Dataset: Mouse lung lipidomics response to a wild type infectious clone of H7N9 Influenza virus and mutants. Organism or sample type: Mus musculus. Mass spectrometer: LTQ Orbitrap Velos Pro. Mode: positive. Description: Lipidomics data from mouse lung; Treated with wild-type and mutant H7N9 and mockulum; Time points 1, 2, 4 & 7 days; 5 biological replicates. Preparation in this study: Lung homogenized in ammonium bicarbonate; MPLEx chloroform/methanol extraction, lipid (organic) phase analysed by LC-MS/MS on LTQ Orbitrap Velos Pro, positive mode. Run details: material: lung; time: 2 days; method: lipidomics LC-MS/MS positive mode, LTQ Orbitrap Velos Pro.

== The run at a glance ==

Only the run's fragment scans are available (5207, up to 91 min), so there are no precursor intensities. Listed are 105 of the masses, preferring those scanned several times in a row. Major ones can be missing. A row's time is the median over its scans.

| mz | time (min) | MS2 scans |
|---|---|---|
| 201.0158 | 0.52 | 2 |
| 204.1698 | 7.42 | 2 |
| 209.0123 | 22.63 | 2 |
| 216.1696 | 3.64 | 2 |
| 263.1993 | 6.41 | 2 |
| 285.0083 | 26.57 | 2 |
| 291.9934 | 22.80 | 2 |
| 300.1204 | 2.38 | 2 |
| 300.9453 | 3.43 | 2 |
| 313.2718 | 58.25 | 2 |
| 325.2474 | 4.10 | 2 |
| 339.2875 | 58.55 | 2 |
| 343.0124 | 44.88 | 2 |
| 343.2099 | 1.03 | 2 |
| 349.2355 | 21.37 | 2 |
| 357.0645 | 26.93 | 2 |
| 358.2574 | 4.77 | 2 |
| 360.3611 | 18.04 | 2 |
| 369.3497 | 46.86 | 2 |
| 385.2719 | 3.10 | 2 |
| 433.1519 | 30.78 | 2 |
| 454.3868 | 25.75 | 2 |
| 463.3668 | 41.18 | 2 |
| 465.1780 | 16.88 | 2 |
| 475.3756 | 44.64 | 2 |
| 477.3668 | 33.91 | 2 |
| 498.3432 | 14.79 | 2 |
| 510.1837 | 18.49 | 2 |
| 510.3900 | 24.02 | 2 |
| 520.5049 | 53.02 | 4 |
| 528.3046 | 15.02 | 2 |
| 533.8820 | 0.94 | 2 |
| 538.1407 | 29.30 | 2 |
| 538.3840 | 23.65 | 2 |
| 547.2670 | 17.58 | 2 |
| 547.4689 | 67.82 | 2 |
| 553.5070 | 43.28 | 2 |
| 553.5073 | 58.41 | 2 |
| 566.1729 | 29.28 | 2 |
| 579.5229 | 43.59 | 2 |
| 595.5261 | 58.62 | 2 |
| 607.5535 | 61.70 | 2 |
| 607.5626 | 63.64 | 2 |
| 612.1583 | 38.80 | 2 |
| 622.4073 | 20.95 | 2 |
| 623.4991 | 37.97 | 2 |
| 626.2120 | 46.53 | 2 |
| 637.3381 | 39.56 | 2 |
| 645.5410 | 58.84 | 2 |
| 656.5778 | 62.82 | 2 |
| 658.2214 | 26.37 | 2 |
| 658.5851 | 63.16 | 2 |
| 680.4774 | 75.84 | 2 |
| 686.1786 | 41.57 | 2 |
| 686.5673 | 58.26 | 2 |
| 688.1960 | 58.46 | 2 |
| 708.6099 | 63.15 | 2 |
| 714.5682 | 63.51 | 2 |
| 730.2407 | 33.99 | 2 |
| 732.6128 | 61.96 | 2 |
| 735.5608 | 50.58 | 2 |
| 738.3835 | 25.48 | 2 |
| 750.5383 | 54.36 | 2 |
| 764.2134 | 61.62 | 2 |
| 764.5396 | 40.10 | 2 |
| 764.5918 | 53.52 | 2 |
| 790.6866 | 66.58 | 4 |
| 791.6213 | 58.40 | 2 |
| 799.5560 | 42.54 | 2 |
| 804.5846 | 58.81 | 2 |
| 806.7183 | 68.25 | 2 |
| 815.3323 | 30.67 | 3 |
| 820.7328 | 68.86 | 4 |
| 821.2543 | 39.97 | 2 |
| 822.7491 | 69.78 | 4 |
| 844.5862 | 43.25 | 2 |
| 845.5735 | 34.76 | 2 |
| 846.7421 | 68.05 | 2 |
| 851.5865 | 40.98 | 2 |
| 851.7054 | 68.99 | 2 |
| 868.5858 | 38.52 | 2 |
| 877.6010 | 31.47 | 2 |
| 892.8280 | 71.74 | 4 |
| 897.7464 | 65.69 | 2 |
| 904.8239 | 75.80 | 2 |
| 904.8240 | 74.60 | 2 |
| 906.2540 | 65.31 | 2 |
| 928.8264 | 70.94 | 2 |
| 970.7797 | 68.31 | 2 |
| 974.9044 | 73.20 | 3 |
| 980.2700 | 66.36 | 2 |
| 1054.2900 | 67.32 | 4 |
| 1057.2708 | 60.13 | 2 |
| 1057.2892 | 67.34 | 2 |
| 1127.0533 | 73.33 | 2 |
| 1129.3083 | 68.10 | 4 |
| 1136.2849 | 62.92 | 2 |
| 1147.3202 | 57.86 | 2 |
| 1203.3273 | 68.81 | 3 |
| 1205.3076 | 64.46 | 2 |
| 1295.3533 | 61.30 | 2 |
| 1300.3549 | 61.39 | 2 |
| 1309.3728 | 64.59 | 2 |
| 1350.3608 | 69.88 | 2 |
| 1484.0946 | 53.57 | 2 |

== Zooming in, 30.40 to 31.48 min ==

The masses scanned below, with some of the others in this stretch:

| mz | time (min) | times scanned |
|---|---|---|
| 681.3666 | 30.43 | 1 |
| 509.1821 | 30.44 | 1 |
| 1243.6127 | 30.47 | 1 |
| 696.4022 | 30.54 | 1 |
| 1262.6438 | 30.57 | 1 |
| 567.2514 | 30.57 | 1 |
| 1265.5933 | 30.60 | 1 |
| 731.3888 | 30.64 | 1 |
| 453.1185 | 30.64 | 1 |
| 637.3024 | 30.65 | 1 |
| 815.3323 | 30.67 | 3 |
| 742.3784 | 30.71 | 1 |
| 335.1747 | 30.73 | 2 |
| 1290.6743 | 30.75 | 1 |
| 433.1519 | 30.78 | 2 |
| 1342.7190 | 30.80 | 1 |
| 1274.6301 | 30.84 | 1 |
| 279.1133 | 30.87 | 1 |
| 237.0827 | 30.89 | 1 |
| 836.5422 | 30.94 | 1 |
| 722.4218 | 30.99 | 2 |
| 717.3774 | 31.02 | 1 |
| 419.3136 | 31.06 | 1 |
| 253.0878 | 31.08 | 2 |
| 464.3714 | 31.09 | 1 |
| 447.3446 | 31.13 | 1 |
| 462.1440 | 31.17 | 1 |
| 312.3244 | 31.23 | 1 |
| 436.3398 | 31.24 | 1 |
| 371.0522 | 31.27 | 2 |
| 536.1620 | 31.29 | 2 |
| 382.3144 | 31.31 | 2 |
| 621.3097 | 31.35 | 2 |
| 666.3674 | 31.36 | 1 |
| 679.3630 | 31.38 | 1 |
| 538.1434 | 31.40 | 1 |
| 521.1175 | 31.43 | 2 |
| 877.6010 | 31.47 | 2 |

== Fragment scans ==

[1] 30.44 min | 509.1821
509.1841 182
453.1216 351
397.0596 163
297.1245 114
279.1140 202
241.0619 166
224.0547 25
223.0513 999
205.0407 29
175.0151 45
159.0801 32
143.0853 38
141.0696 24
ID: Likely metal adduct ion. Confidence 0.66.

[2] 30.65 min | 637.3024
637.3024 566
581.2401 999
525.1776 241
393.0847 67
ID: Neutral losses: C4H8 to 581.2401. Tentative formulas, best first: C29H49O15+ 0.86. Top candidate: [M+H]+ of C29H48O15. Under C29H49O15+: assigned product ions: 581.2401 C25H41O15+, 525.1776 C21H33O15+, 393.0847 C11H21O15+.

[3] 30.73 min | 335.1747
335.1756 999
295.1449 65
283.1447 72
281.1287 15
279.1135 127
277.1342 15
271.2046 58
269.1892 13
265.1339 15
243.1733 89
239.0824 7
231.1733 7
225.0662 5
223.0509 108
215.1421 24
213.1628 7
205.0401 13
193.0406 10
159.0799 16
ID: Neutral losses: C4H8 to 279.1135. Tentative formulas, best first: C20H28ClO2+ 0.33.

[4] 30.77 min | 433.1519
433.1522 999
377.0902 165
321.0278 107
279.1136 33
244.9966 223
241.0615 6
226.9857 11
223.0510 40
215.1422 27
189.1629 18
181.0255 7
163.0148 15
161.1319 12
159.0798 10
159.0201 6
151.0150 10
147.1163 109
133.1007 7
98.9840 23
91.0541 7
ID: Neutral losses: C4H8 to 377.0902. By mass alone: 161.1319 C12H17+, 147.1163 C11H15+. Tentative formulas, best first: C19H31O7P2+ 0.37.

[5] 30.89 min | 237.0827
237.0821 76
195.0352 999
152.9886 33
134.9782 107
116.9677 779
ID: Likely inorganic or metal-containing ion. Confidence 0.93.

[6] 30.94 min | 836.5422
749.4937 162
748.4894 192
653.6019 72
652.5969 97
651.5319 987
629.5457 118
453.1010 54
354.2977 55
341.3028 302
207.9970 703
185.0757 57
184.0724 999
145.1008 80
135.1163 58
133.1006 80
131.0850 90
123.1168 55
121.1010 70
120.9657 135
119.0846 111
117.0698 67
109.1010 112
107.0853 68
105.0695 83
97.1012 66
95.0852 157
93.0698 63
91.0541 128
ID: A weak lead: PS 40:6, C46H78NO10P, [M+H]+. A better scan would help confirm this. Confidence 0.53.
Fragment ions:
- m/z 748.4894 C42H71NO8P+
- m/z 652.5969 C44H78NO2+
- m/z 629.5457 C41H73O4+
- m/z 354.2977 C21H40NO3+
- m/z 341.3028 C21H41O3+
- m/z 184.0724 C5H15NO4P+
- m/z 145.1008 C11H13+
- m/z 135.1163 C10H15+
- m/z 133.1006 C10H13+
- m/z 131.0850 C10H11+
- m/z 123.1168 C9H15+
- m/z 121.1010 C9H13+
- m/z 119.0846 C9H11+
- m/z 117.0698 C9H9+
- m/z 109.1010 C8H13+
- m/z 107.0853 C8H11+
- m/z 105.0695 C8H9+
- m/z 97.1012 C7H13+
- m/z 95.0852 C7H11+
- m/z 93.0698 C7H9+
- m/z 91.0541 C7H7+

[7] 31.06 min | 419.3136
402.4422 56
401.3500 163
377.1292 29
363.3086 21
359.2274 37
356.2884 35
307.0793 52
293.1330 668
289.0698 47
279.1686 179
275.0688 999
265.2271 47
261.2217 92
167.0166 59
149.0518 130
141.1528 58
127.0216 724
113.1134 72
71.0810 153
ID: Ion formula C26H43O4+; adduct and structure open. A better scan would help confirm this. Some main peaks are unassigned, so the spectrum may be mixed.

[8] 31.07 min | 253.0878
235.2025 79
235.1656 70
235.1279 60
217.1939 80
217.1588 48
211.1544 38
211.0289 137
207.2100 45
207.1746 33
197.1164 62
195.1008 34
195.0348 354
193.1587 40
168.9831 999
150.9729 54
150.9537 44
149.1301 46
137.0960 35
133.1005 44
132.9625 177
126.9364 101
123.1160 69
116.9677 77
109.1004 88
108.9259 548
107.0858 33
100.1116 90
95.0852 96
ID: By mass alone: 123.1160 C9H15+, 109.1004 C8H13+, 95.0852 C7H11+.

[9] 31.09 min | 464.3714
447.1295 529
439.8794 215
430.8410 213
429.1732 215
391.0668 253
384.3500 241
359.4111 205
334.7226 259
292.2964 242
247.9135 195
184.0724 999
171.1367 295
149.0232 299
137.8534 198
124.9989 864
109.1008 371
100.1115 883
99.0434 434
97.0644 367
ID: By mass alone: 109.1008 C8H13+, 100.1115 C6H14N+.

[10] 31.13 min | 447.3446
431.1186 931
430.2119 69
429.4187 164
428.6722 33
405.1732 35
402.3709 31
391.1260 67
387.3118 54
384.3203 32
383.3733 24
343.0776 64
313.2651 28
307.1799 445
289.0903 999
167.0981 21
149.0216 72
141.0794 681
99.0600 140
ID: Ion formula probably C28H47O4+. Another ion of the same compound would help confirm this. Some main peaks are unassigned, so the spectrum may be mixed.

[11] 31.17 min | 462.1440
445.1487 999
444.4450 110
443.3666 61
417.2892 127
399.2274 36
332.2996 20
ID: Likely siloxane background ion. A better scan would help confirm this. Confidence 0.91.

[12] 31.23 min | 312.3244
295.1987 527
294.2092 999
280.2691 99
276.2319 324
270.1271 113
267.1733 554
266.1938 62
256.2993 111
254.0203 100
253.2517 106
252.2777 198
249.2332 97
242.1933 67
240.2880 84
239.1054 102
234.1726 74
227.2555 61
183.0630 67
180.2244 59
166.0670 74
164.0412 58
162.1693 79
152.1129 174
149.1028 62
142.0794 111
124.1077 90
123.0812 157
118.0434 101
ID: Ion formula probably C20H42NO+. Some main peaks are unassigned, so the spectrum may be mixed.

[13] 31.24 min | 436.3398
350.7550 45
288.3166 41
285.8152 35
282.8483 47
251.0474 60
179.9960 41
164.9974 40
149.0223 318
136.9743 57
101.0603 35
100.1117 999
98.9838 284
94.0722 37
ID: Ion formula probably C26H46NO4+. Another ion of the same compound would help confirm this. Confidence 0.71.
Fragment ions:
- m/z 149.0223 C8H5O3+

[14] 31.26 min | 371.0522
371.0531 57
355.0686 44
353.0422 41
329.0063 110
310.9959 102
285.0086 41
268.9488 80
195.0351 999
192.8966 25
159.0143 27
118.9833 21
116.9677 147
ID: Likely metal adduct ion. A better scan would help confirm this. Confidence 0.76.

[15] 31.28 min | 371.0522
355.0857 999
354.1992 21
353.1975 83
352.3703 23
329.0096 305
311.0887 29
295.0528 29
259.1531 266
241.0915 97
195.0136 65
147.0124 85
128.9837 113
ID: Likely metal adduct ion. A better scan would help confirm this. Confidence 0.74.

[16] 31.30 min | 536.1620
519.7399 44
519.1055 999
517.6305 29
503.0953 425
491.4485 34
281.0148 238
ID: Likely siloxane background ion. A better scan would help confirm this. Confidence 0.93.

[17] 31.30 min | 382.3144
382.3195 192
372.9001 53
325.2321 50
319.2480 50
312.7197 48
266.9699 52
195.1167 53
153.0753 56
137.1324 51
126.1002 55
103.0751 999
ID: By mass alone: 137.1324 C10H17+, 103.0751 C5H11O2+.

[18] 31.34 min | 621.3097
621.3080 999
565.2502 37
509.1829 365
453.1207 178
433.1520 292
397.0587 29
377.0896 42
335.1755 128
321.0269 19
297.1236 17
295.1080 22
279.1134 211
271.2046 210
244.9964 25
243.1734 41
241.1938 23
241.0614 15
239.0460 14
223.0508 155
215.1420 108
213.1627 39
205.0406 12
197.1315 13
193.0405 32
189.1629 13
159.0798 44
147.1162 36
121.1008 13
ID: Ion C33H51O7P2+, likely [M+H]+ of C33H50O7P2; structure open. Confidence 0.96. Class: Benzene and substituted derivatives.
Fragment ions:
- m/z 621.3080 precursor
- m/z 509.1829 C25H35O7P2+
- m/z 453.1207 C21H27O7P2+
- m/z 433.1520 C19H31O7P2+
- m/z 397.0587 C17H19O7P2+
- m/z 377.0896 C15H23O7P2+
- m/z 335.1755 C19H28O3P+
- m/z 321.0269 C11H15O7P2+
- m/z 297.1236 C15H22O4P+
- m/z 295.1080 C15H20O4P+
- m/z 279.1134 C15H20O3P+
- m/z 271.2046 C19H27O+
- m/z 244.9964 C5H11O7P2+
- m/z 243.1734 C17H23O+
- m/z 241.1938 C18H25+
- m/z 241.0614 C11H14O4P+
- m/z 223.0508 C11H12O3P+
- m/z 215.1420 C15H19O+
- m/z 213.1627 C16H21+
- m/z 159.0798 C11H11O+
- m/z 147.1162 C11H15+

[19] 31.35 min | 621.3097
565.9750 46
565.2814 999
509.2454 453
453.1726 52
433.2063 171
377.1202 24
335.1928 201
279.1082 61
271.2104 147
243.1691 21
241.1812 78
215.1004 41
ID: Ion C33H51O7P2+, likely [M+H]+ of C33H50O7P2; structure open. Confidence 0.89. Class: Benzene and substituted derivatives. A better scan would help confirm this.
Fragment ions:
- m/z 565.2814 C30H47O6P2+
- m/z 433.2063 C24H35O3P2+
Possible structures for C33H50O7P2 [M+H]+ (probability):
- CC(C)(C)c1ccc(OP2OCC3(CO2)COP(=O)(Oc2ccc(C(C)(C)C)cc2C(C)(C)C)OC3)c(C(C)(C)C)c1, p=29%
- CC(C)(C)c1ccc(OP2(=O)OCC3(CO2)COP(=O)(c2ccc(C(C)(C)C)cc2C(C)(C)C)OC3)c(C(C)(C)C)c1 (in silico), p=3%
- not listed, p=68%

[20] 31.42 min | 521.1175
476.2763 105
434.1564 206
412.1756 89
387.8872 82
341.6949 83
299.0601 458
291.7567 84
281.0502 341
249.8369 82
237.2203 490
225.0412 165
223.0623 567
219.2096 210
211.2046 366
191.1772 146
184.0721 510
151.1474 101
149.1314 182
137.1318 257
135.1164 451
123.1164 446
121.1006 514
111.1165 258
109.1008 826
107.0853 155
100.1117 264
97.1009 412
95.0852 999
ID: By mass alone: 151.1474 C11H19+, 149.1314 C11H17+, 137.1318 C10H17+, 135.1164 C10H15+, 123.1164 C9H15+, 121.1006 C9H13+, 111.1165 C8H15+, 109.1008 C8H13+, 107.0853 C8H11+, 100.1117 C6H14N+, 97.1009 C7H13+, 95.0852 C7H11+.

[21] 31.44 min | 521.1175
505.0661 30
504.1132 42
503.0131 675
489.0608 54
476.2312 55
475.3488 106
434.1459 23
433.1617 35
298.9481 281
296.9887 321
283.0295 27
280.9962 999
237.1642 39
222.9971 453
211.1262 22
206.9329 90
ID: Likely siloxane background ion. A better scan would help confirm this. Confidence 0.84.

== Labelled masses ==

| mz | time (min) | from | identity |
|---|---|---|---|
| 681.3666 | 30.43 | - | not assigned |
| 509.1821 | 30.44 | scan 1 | probably a metal adduct ion |
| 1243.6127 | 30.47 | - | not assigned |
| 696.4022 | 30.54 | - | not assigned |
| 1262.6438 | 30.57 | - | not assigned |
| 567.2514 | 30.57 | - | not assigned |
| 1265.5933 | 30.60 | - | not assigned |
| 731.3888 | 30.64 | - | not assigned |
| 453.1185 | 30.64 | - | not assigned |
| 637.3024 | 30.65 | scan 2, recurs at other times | not assigned (perhaps background, or a peak's tail) |
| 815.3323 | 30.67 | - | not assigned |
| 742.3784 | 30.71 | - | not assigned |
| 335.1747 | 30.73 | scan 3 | not assigned |
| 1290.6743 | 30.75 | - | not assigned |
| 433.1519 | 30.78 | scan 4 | not assigned |
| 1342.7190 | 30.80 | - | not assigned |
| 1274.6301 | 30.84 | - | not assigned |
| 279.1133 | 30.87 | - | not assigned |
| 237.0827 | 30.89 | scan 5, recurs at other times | probably an inorganic or metal-containing ion (perhaps background, or a peak's tail) |
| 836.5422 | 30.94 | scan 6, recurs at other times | tentatively PS 40:6, C46H78NO10P [M+H]+ (perhaps background, or a peak's tail) |
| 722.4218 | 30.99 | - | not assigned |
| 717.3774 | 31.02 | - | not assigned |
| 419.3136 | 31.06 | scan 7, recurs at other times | probably C26H43O4+ (the spectrum may be mixed) (perhaps background, or a peak's tail) |
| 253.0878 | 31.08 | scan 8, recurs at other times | not assigned (perhaps background, or a peak's tail) |
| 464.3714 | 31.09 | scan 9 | not assigned |
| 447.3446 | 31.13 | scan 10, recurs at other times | tentatively C28H47O4+ (the spectrum may be mixed) (perhaps background, or a peak's tail) |
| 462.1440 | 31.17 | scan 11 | probably a siloxane background ion |
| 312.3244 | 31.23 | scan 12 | tentatively C20H42NO+ (the spectrum may be mixed) |
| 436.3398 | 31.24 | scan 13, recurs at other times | tentatively C26H46NO4+ (perhaps background, or a peak's tail) |
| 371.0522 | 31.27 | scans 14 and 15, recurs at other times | probably a metal adduct ion (perhaps background, or a peak's tail) |
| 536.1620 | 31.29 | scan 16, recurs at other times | probably a siloxane background ion (perhaps background, or a peak's tail) |
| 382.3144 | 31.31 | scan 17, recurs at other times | not assigned (perhaps background, or a peak's tail) |
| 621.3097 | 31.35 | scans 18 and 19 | probably C33H50O7P2 [M+H]+ |
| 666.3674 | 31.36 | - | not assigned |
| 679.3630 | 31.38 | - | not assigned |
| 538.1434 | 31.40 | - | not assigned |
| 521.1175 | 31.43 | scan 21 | probably a siloxane background ion |
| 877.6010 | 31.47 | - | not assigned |